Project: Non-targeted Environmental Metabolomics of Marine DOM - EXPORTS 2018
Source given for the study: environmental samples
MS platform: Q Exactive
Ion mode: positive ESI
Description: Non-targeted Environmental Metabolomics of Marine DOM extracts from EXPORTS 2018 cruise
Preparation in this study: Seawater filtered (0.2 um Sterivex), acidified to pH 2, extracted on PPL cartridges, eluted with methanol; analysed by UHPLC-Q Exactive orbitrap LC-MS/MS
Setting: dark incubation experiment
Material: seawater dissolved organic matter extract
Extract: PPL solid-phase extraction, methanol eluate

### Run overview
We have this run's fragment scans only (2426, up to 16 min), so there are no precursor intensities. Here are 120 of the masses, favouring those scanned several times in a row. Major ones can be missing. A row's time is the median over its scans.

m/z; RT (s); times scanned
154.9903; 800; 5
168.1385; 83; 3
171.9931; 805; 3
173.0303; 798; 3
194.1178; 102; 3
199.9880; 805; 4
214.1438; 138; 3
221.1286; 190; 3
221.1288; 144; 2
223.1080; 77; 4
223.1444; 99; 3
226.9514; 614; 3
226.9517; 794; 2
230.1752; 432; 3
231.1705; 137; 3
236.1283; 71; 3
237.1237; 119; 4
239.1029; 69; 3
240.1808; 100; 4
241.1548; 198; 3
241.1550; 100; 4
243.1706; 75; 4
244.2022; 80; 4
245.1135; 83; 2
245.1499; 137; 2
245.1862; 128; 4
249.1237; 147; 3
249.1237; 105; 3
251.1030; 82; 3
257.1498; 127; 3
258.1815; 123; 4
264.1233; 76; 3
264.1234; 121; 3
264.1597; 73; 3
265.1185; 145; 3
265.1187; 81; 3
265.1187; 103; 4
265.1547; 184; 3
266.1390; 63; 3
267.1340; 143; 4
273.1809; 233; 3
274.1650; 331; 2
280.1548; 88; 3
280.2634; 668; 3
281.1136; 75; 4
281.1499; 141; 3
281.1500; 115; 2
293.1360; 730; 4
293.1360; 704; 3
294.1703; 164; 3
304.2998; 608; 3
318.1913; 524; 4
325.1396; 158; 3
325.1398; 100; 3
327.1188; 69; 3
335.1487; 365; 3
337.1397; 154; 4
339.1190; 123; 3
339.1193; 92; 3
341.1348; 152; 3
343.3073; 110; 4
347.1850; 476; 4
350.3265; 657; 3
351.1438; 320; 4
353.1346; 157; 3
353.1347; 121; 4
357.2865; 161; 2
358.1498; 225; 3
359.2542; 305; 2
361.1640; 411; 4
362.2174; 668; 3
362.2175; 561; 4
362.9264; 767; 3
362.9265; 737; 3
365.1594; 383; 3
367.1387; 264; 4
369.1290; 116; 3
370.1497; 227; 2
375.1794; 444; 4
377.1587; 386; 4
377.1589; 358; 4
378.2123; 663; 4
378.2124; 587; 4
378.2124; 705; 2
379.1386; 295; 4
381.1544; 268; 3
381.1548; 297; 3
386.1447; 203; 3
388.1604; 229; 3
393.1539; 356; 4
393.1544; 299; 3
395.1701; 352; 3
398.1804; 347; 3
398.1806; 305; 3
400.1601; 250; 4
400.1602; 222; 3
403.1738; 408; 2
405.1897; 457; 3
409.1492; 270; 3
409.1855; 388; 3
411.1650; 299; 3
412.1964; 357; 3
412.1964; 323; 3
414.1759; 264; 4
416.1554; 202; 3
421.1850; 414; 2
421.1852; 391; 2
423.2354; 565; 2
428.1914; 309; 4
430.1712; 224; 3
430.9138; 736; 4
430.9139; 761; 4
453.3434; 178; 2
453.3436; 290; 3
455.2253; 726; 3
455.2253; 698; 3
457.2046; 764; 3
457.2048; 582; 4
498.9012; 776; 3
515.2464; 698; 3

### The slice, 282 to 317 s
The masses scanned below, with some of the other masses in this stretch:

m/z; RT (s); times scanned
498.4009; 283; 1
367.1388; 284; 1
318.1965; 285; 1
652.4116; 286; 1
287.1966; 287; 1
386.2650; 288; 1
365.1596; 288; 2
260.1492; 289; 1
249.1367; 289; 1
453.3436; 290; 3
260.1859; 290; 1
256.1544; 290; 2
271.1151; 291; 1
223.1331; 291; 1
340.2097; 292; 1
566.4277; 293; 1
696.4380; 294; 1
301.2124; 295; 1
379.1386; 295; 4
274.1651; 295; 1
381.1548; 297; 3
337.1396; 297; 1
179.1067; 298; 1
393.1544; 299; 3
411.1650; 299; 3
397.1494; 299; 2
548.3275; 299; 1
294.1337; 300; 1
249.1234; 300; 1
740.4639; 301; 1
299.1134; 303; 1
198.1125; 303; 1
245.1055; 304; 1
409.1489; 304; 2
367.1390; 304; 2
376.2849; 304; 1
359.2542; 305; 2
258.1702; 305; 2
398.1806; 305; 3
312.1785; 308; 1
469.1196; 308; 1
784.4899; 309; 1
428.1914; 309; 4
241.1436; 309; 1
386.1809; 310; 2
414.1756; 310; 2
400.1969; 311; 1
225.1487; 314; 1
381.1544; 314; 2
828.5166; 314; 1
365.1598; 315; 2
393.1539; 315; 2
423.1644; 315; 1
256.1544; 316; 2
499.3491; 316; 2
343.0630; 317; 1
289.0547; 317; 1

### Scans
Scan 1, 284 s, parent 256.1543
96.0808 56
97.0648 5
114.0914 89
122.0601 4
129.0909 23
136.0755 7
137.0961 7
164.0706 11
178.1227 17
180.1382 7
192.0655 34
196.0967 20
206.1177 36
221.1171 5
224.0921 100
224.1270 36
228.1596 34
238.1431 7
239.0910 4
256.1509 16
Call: Tentative composition C13H22NO4+. Estimated probability 0.78.
Assigned peaks: 238.1431: C13H20NO3+ loss of H2O; 228.1596: C12H22NO3+ loss of CO; 221.1171: C13H17O3+ loss of H2O + NH3; 206.1177: C12H16NO2+; 196.0967: C10H14NO3+ loss of C3H8O; 180.1382: C11H18NO+ loss of C2H4O3; 178.1227: C11H16NO+ loss of C2H6O3; 137.0961: C9H13O+; 136.0755: C8H10NO+; 129.0909: C7H13O2+; 122.0601: C7H8NO+; 114.0914: C6H12NO+; 97.0648: C6H9O+; 96.0808: C6H10N+

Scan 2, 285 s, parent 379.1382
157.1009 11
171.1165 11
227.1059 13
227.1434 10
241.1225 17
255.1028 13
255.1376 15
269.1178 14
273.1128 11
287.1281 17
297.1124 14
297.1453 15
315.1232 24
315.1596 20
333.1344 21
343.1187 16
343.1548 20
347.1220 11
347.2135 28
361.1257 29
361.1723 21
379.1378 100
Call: Tentative composition C19H23O8+. Estimated probability 0.72.
Assigned peaks: 379.1378: precursor; 343.1187: C19H19O6+ loss of 2 H2O; 333.1344: C18H21O6+ loss of CH2O2; 315.1232: C18H19O5+ loss of CH2O2 + H2O; 297.1124: C18H17O4+; 287.1281: C17H19O4+ loss of C2H4O4; 273.1128: C16H17O4+; 269.1178: C17H17O3+; 255.1376: C17H19O2+; 241.1225: C16H17O2+; 227.1434: C16H19O+; 227.1059: C15H15O2+; 171.1165: C13H15+; 157.1009: C12H13+

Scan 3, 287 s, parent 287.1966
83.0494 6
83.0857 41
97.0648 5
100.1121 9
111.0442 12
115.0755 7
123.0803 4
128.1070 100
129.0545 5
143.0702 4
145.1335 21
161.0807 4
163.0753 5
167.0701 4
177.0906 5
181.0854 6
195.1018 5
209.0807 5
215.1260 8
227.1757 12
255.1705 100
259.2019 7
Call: Ion formula C14H27N2O4+; adduct and structure open. Estimated probability 1.00.
Assigned peaks: 259.2019: C13H27N2O3+ loss of CO; 255.1705: C13H23N2O3+ loss of CH4O; 227.1757: C12H23N2O2+ loss of C2H4O2; 195.1018: C11H15O3+; 177.0906: C11H13O2+; 161.0807: C7H13O4+; 145.1335: C7H17N2O+; 143.0702: C7H11O3+; 129.0545: C6H9O3+; 128.1070: C7H14NO+; 123.0803: C8H11O+; 115.0755: C6H11O2+; 111.0442: C6H7O2+; 100.1121: C6H14N+; 97.0648: C6H9O+; 83.0857: C6H11+; 83.0494: C5H7O+

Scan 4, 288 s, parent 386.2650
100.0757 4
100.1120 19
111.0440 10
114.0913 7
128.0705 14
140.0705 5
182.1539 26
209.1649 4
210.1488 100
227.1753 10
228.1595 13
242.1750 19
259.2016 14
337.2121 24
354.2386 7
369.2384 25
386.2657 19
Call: C19H36N3O5+; most likely C19H35N3O5 as [M+H]+. No structure assigned. Estimated probability 0.92.
Assigned peaks: 386.2657: precursor; 369.2384: C19H33N2O5+ loss of NH3; 354.2386: C18H32N3O4+ loss of CH4O; 337.2121: C18H29N2O4+; 259.2016: C13H27N2O3+; 242.1750: C13H24NO3+; 228.1595: C12H22NO3+; 227.1753: C12H23N2O2+; 210.1488: C12H20NO2+; 209.1649: C12H21N2O+; 182.1539: C11H20NO+; 140.0705: C7H10NO2+; 128.0705: C6H10NO2+; 114.0913: C6H12NO+; 111.0440: C6H7O2+; 100.1120: C6H14N+; 100.0757: C5H10NO+

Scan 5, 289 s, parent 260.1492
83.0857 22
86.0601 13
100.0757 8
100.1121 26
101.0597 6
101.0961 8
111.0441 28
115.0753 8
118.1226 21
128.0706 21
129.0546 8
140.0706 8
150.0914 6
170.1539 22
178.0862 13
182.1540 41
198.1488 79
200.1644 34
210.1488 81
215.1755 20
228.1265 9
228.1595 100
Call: C12H22NO5+; most likely C12H21NO5 as [M+H]+. No structure assigned. Estimated probability 0.85.
Assigned peaks: 198.1488: C11H20NO2+ loss of CH2O3; 182.1540: C11H20NO+ loss of CH2O4; 178.0862: C10H12NO2+; 170.1539: C10H20NO+ loss of C2H2O4; 150.0914: C9H12NO+; 140.0706: C7H10NO2+; 129.0546: C6H9O3+; 128.0706: C6H10NO2+; 118.1226: C6H16NO+; 115.0753: C6H11O2+; 111.0441: C6H7O2+; 101.0961: C6H13O+; 101.0597: C5H9O2+; 100.1121: C6H14N+; 100.0757: C5H10NO+; 86.0601: C4H8NO+; 83.0857: C6H11+

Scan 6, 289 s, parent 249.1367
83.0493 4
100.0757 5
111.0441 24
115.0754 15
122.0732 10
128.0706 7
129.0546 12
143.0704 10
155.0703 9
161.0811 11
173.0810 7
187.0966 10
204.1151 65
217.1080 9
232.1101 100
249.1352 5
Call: Tentative composition C11H22ClN2O2+. Estimated probability 0.58.
Assigned peaks: 249.1352: precursor; 232.1101: C11H19ClNO2+ loss of NH3; 204.1151: C10H19ClNO+ loss of CH3NO; 128.0706: C6H10NO2+; 122.0732: C5H13ClN+; 115.0754: C6H11O2+; 111.0441: C6H7O2+; 100.0757: C5H10NO+; 83.0493: C5H7O+
Ranked candidates for C11H21ClN2O2 [M+H]+: 0.21 NC(=O)CCCCC(=O)NCCCCCCl (in silico); 0.79 not listed

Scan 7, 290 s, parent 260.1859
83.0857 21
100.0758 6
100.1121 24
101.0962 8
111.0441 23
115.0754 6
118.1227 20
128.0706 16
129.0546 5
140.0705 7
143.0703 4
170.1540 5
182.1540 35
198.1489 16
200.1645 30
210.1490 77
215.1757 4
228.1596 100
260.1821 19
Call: Ion formula C13H26NO4+; adduct and structure open. Estimated probability 1.00. Class: Fatty Acyls.
Assigned peaks: 228.1596: C12H22NO3+ loss of CH4O; 210.1490: C12H20NO2+; 200.1645: C11H22NO2+ loss of C2H4O2; 198.1489: C11H20NO2+ loss of C2H6O2; 182.1540: C11H20NO+ loss of C2H6O3; 170.1540: C10H20NO+ loss of C3H6O3; 143.0703: C7H11O3+; 140.0705: C7H10NO2+; 129.0546: C6H9O3+; 128.0706: C6H10NO2+; 118.1227: C6H16NO+; 115.0754: C6H11O2+; 111.0441: C6H7O2+; 101.0962: C6H13O+; 100.1121: C6H14N+; 100.0758: C5H10NO+; 83.0857: C6H11+

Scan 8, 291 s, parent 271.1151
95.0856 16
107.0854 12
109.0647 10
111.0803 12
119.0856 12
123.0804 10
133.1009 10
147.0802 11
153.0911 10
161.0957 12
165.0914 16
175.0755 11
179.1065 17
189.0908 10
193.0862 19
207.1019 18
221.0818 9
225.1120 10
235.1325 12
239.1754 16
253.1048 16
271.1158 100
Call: C11H20NaO6+; most likely C11H20O6 as [M+Na]+. No structure assigned. This ion alone may not settle the call. Estimated probability 0.93.
Assigned peaks: 271.1158: precursor; 253.1048: C11H18NaO5+ loss of H2O; 193.0862: C11H13O3+; 179.1065: C11H15O2+; 175.0755: C11H11O2+; 165.0914: C10H13O2+; 153.0911: C9H13O2+; 147.0802: C10H11O+; 133.1009: C10H13+; 123.0804: C8H11O+; 119.0856: C9H11+; 111.0803: C7H11O+; 109.0647: C7H9O+; 107.0854: C8H11+; 95.0856: C7H11+

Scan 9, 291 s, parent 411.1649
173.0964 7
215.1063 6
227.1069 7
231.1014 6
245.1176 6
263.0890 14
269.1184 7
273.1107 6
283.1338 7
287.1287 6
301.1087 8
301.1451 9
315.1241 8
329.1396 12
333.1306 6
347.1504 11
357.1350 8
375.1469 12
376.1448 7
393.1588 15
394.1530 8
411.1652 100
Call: Ion formula C20H27O9+; adduct and structure open.

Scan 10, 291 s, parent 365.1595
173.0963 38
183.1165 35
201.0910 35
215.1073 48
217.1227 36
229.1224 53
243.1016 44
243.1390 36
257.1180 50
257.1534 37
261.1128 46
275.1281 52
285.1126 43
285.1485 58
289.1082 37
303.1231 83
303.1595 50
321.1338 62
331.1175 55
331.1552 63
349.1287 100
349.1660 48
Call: C19H25O7+; most likely C19H24O7 as [M+H]+. No structure assigned. Estimated probability 0.84.
Assigned peaks: 349.1287: C18H21O7+ loss of CH4; 331.1175: C18H19O6+; 321.1338: C17H21O6+ loss of C2H4O; 303.1595: C18H23O4+ loss of CH2O3; 303.1231: C17H19O5+ loss of C2H6O2; 285.1485: C18H21O3+ loss of CH4O4; 285.1126: C17H17O4+; 275.1281: C16H19O4+ loss of C3H6O3; 261.1128: C15H17O4+; 257.1534: C17H21O2+; 257.1180: C16H17O3+; 243.1390: C16H19O2+; 243.1016: C15H15O3+; 229.1224: C15H17O2+; 217.1227: C14H17O2+; 215.1073: C14H15O2+; 201.0910: C13H13O2+; 183.1165: C14H15+; 173.0963: C12H13O+

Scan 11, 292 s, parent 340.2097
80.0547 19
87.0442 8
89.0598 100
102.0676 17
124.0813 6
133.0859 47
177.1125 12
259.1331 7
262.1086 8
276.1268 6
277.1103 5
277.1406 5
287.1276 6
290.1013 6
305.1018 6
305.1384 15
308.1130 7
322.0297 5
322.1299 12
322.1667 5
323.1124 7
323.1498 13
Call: By mass alone: 133.0859 C6H13O3+, 89.0598 C4H9O2+, 87.0442 C4H7O2+. Often a marker: 133.0859 (polyethylene glycol unit), 89.0598 (polyethylene glycol unit); isomers are possible.

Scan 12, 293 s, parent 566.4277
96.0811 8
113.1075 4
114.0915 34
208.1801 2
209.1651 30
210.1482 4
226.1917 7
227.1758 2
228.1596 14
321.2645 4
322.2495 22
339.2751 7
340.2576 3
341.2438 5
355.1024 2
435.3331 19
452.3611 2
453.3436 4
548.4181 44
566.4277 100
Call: Tentatively O=C1CCCCCNC(=O)CCCCCNC(=O)CCCCCNC(=O)CCCCCNC(=O)CCCCCN1 (C30H55N5O5, [M+H]+). Estimated probability 0.58.
Assigned peaks: 566.4277: precursor; 548.4181: C30H54N5O4+ loss of H2O; 453.3436: C24H45N4O4+; 435.3331: C24H43N4O3+; 341.2438: C18H33N2O4+; 339.2751: C18H35N4O2+; 322.2495: C18H32N3O2+; 228.1596: C12H22NO3+; 227.1758: C12H23N2O2+; 226.1917: C12H24N3O+; 210.1482: C12H20NO2+; 209.1651: C12H21N2O+; 208.1801: C12H22N3+; 114.0915: C6H12NO+; 113.1075: C6H13N2+; 96.0811: C6H10N+
Ranked candidates for C30H55N5O5 [M+H]+: 0.58 O=C1CCCCCNC(=O)CCCCCNC(=O)CCCCCNC(=O)CCCCCNC(=O)CCCCCN1; 0.42 not listed

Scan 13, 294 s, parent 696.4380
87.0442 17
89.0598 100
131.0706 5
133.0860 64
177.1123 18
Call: Likely HO-PEG15-OH, OCCOCCOCCOCCOCCOCCOCCOCCOCCOCCOCCOCCOCCOCCOCCO (C30H62O16, [M+NH4]+). Estimated probability 0.89. Class: Organooxygen compounds.
Assigned peaks: 177.1123: C8H17O4+; 133.0860: C6H13O3+; 131.0706: C6H11O3+; 89.0598: C4H9O2+; 87.0442: C4H7O2+
Ranked candidates for C30H62O16 [M+NH4]+: 0.89 HO-PEG15-OH, OCCOCCOCCOCCOCCOCCOCCOCCOCCOCCOCCOCCOCCOCCOCCO; 0.11 not listed

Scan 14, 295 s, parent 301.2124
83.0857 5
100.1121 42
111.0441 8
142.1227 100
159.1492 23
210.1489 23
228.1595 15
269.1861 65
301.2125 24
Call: C15H29N2O4+; most likely C15H28N2O4 as [M+H]+. No structure assigned. Estimated probability 1.00. Class: Fatty Acyls.
Assigned peaks: 301.2125: precursor; 269.1861: C14H25N2O3+ loss of CH4O; 228.1595: C12H22NO3+ loss of C3H7NO; 210.1489: C12H20NO2+ loss of C3H9NO2; 159.1492: C8H19N2O+; 142.1227: C8H16NO+; 111.0441: C6H7O2+; 100.1121: C6H14N+; 83.0857: C6H11+
Ranked candidates for C15H28N2O4 [M+H]+: 0.06 CC(=O)NCCCCCCNC(=O)CCCCCC(=O)O (in silico); 0.06 COC(=O)CCCCC(=O)NCCCCCCNC(C)=O (in silico); 0.88 not listed

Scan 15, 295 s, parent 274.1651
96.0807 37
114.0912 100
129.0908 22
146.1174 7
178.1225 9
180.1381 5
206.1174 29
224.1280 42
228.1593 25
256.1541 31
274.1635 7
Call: Tentatively 6-[(6-methoxy-6-oxohexyl)amino]-6-oxohexanoic acid, COC(=O)CCCCCNC(=O)CCCCC(=O)O (C13H23NO5, [M+H]+). Estimated probability 0.67. Class: Fatty Acyls.
Assigned peaks: 274.1635: precursor; 256.1541: C13H22NO4+ loss of H2O; 228.1593: C12H22NO3+ loss of CH2O2; 224.1280: C12H18NO3+; 206.1174: C12H16NO2+; 180.1381: C11H18NO+ loss of C2H6O4; 178.1225: C11H16NO+; 146.1174: C7H16NO2+; 129.0908: C7H13O2+; 114.0912: C6H12NO+; 96.0807: C6H10N+
Ranked candidates for C13H23NO5 [M+H]+: 0.67 6-[(6-methoxy-6-oxohexyl)amino]-6-oxohexanoic acid, COC(=O)CCCCCNC(=O)CCCCC(=O)O; 0.33 not listed

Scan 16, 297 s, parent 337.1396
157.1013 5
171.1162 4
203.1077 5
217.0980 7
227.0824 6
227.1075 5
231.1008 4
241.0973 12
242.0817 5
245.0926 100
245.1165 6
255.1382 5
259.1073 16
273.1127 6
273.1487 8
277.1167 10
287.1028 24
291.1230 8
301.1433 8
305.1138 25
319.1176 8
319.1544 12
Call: Formula candidates: C16H21N2O6+ 0.43. Mass differences fit CH4O to 305.1138. By mass alone: 157.1013 C12H13+.

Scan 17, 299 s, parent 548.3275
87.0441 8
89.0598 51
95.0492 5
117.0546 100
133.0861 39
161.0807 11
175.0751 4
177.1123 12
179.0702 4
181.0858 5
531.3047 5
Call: Likely COC(=O)COCCOCCOCCOCCOCCOCCOCCOCCOCCOCCO (C23H46O13, [M+NH4]+). Estimated probability 0.72. Class: Carboxylic acids and derivatives.
Assigned peaks: 181.0858: C10H13O3+; 179.0702: C10H11O3+; 177.1123: C8H17O4+; 175.0751: C11H11O2+; 161.0807: C7H13O4+; 133.0861: C6H13O3+; 117.0546: C5H9O3+; 95.0492: C6H7O+; 89.0598: C4H9O2+; 87.0441: C4H7O2+
Ranked candidates for C23H46O13 [M+NH4]+: 0.72 COC(=O)COCCOCCOCCOCCOCCOCCOCCOCCOCCOCCO; 0.04 O=C(O)CCOCCOCCOCCOCCOCCOCCOCCOCCOCCOCCO; 0.24 not listed

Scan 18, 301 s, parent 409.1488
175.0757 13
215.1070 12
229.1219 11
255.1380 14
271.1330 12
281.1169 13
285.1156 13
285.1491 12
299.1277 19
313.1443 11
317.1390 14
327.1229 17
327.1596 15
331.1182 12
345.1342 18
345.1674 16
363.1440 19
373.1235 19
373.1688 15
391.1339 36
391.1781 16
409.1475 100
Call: Tentative composition C20H25O9+. Estimated probability 0.85.
Assigned peaks: 409.1475: precursor; 363.1440: C19H23O7+ loss of CH2O2; 345.1342: C19H21O6+ loss of CH2O2 + H2O; 331.1182: C18H19O6+ loss of C2H6O3; 327.1229: C19H19O5+; 317.1390: C18H21O5+ loss of C2H4O4; 313.1443: C19H21O4+ loss of CH4O5; 299.1277: C18H19O4+; 285.1491: C18H21O3+; 281.1169: C18H17O3+; 271.1330: C17H19O3+; 255.1380: C17H19O2+; 229.1219: C15H17O2+; 215.1070: C14H15O2+; 175.0757: C11H11O2+

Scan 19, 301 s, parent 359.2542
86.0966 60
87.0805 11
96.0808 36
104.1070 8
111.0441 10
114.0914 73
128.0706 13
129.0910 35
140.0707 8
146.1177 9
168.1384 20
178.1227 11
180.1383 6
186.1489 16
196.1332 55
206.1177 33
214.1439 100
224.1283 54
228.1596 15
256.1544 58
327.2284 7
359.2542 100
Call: C18H35N2O5+; most likely C18H34N2O5 as [M+H]+. No structure assigned. Estimated probability 0.98. Class: Fatty Acyls.
Assigned peaks: 359.2542: precursor; 327.2284: C17H31N2O4+ loss of CH4O; 256.1544: C13H22NO4+; 228.1596: C12H22NO3+; 214.1439: C11H20NO3+; 196.1332: C11H18NO2+; 186.1489: C10H20NO2+; 180.1383: C11H18NO+; 178.1227: C11H16NO+; 168.1384: C10H18NO+; 146.1177: C7H16NO2+; 140.0707: C7H10NO2+; 129.0910: C7H13O2+; 128.0706: C6H10NO2+; 114.0914: C6H12NO+; 111.0441: C6H7O2+; 104.1070: C5H14NO+; 96.0808: C6H10N+; 87.0805: C5H11O+; 86.0966: C5H12N+

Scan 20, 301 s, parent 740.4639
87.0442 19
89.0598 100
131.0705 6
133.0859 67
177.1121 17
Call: Likely HO-PEG16-OH, OCCOCCOCCOCCOCCOCCOCCOCCOCCOCCOCCOCCOCCOCCOCCOCCO (C32H66O17, [M+NH4]+). Estimated probability 0.84. Class: Organooxygen compounds.
Assigned peaks: 177.1121: C8H17O4+; 133.0859: C6H13O3+; 131.0705: C6H11O3+; 89.0598: C4H9O2+; 87.0442: C4H7O2+
Ranked candidates for C32H66O17 [M+NH4]+: 0.84 HO-PEG16-OH, OCCOCCOCCOCCOCCOCCOCCOCCOCCOCCOCCOCCOCCOCCOCCOCCO; 0.16 not listed

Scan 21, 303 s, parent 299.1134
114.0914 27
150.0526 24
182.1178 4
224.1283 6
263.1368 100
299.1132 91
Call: Mass differences fit HCl to 263.1368. By mass alone: 114.0914 C6H12NO+.

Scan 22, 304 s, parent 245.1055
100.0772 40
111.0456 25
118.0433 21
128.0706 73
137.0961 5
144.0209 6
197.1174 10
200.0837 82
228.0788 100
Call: Formula candidates: C11H18ClN2O2+ 0.19. Mass differences fit NH3 to 228.0788, CH3NO to 200.0837. By mass alone: 128.0706 C6H10NO2+.

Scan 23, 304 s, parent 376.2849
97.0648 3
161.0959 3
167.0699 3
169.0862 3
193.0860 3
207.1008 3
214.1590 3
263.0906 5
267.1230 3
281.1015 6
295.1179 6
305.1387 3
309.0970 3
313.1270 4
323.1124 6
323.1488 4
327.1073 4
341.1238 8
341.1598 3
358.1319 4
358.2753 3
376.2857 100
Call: Tentative composition C23H38NO3+.

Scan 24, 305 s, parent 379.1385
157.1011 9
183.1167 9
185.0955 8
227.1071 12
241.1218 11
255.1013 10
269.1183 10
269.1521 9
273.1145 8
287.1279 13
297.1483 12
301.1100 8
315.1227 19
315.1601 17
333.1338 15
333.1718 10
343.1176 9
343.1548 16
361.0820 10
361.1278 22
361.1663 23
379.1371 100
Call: Ion formula C19H23O8+; adduct and structure open. Estimated probability 0.98.
Assigned peaks: 379.1371: precursor; 361.1278: C19H21O7+ loss of H2O; 343.1176: C19H19O6+ loss of 2 H2O; 333.1338: C18H21O6+ loss of CH2O2; 315.1227: C18H19O5+ loss of CH2O2 + H2O; 287.1279: C17H19O4+ loss of C2H4O4; 255.1013: C16H15O3+; 241.1218: C16H17O2+; 227.1071: C15H15O2+; 185.0955: C13H13O+; 183.1167: C14H15+; 157.1011: C12H13+

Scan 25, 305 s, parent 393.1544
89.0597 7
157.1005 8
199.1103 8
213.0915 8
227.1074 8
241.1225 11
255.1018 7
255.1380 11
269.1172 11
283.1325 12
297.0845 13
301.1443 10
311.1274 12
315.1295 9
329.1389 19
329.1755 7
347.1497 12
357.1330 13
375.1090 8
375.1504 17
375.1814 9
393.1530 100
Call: C20H25O8+; most likely C20H24O8 as [M+H]+. No structure assigned. Estimated probability 0.89.
Assigned peaks: 393.1530: precursor; 357.1330: C20H21O6+ loss of 2 H2O; 347.1497: C19H23O6+ loss of CH2O2; 329.1389: C19H21O5+ loss of CH2O2 + H2O; 311.1274: C19H19O4+; 301.1443: C18H21O4+ loss of C2H4O4; 283.1325: C18H19O3+; 269.1172: C17H17O3+; 255.1380: C17H19O2+; 255.1018: C16H15O3+; 241.1225: C16H17O2+; 227.1074: C15H15O2+; 213.0915: C14H13O2+; 157.1005: C12H13+; 89.0597: C4H9O2+
Ranked candidates for C20H24O8 [M+H]+: 0.04 CC1C(=O)OC2CC34C5CC(C(C)(C)C)C36CC(=O)OC6OC4(C(=O)O5)C21O; 0.04 CC1C(C)C23C(OC(=O)C2O)OC24C(=O)OC1C32C(C)C1OC(=O)C(C)C14C; 0.04 CC1C(=O)OC2CC34C5CC(C(C)(C)C)C36C(OC(=O)C6O)OC4(C(=O)O5)C21; 0.04 CC1C(=O)OC2C1C13OC4OC(=O)CC45C(C(C)(C)C)CC(OC1=O)C35C2O; 0.84 not listed

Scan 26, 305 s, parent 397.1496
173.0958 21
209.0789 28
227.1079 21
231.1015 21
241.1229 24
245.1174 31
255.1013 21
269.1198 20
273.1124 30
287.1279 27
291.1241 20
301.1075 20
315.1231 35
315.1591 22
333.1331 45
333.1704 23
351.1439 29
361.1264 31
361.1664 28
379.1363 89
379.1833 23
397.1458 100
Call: Mass differences fit CH2O2 to 351.1439, CH2O2 + H2O to 333.1331.

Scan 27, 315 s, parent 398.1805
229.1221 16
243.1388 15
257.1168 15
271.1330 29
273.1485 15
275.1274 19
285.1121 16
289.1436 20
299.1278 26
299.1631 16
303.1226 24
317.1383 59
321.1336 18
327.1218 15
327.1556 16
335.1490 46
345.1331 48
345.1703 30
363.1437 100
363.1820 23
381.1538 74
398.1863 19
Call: C19H28NO8+; most likely C19H24O8 as [M+NH4]+. No structure assigned. Estimated probability 0.98.
Assigned peaks: 381.1538: C19H25O8+ loss of NH3; 363.1437: C19H23O7+ loss of H2O + NH3; 345.1331: C19H21O6+ loss of 2 H2O + NH3; 335.1490: C18H23O6+ loss of CH5NO2; 327.1218: C19H19O5+; 321.1336: C17H21O6+ loss of C2H7NO2; 317.1383: C18H21O5+; 303.1226: C17H19O5+; 299.1278: C18H19O4+; 289.1436: C17H21O4+; 285.1121: C17H17O4+; 275.1274: C16H19O4+; 273.1485: C17H21O3+; 271.1330: C17H19O3+; 257.1168: C16H17O3+; 243.1388: C16H19O2+; 229.1221: C15H17O2+

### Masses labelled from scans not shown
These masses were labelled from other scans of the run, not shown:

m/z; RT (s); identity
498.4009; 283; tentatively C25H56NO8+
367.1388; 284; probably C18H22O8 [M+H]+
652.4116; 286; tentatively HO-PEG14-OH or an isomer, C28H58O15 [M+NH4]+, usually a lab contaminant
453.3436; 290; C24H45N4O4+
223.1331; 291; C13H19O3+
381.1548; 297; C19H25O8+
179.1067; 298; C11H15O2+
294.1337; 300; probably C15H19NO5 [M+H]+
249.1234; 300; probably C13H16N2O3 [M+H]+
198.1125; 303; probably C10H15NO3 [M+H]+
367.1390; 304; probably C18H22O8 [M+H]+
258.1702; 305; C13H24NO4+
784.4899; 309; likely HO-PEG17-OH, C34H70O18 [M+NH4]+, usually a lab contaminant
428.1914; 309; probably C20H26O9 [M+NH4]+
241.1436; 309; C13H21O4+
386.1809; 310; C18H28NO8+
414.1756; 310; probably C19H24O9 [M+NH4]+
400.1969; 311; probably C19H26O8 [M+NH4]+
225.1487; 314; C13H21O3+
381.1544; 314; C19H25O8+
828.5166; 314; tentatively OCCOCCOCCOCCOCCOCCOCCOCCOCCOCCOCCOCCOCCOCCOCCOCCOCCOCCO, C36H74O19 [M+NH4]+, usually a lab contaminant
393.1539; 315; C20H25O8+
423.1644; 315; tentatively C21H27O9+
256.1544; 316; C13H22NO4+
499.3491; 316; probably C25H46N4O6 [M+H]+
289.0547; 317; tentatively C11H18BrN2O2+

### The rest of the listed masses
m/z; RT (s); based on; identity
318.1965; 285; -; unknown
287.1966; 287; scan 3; C14H27N2O4+
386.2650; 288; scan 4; probably C19H35N3O5 [M+H]+
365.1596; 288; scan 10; probably C19H24O7 [M+H]+
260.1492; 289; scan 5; probably C12H21NO5 [M+H]+
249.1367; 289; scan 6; tentatively C11H22ClN2O2+
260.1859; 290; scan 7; C13H26NO4+
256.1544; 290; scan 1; tentatively C13H22NO4+
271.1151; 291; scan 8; probably C11H20O6 [M+Na]+
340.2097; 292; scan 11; unknown
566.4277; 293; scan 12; tentatively O=C1CCCCCNC(=O)CCCCCNC(=O)CCCCCNC(=O)CCCCCNC(=O)CCCCCN1, C30H55N5O5 [M+H]+, usually a lab contaminant
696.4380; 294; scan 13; likely HO-PEG15-OH, C30H62O16 [M+NH4]+, usually a lab contaminant
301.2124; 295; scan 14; probably C15H28N2O4 [M+H]+
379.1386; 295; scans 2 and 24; tentatively C19H23O8+
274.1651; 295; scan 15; tentatively 6-[(6-methoxy-6-oxohexyl)amino]-6-oxohexanoic acid, C13H23NO5 [M+H]+, usually a lab contaminant
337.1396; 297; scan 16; unknown
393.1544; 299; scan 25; probably C20H24O8 [M+H]+
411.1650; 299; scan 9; probably C20H27O9+
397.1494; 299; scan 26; unknown
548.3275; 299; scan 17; likely COC(=O)COCCOCCOCCOCCOCCOCCOCCOCCOCCOCCO, C23H46O13 [M+NH4]+, usually a lab contaminant
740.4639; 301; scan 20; likely HO-PEG16-OH, C32H66O17 [M+NH4]+, usually a lab contaminant
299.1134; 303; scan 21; unknown
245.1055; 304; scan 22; unknown
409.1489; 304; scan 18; tentatively C20H25O9+
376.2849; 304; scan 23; tentatively C23H38NO3+
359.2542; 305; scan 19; probably C18H34N2O5 [M+H]+
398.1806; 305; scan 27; probably C19H24O8 [M+NH4]+
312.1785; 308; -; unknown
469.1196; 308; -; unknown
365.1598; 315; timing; probably [M+H-H2O]+ of the molecule that gives 400.1969 (C19H26O8)
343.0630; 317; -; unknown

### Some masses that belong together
- At 311 s, 2 masses probably come from one molecule, C19H26O8: 400.1969 [M+NH4]+ and 365.1598 [M+H-H2O]+.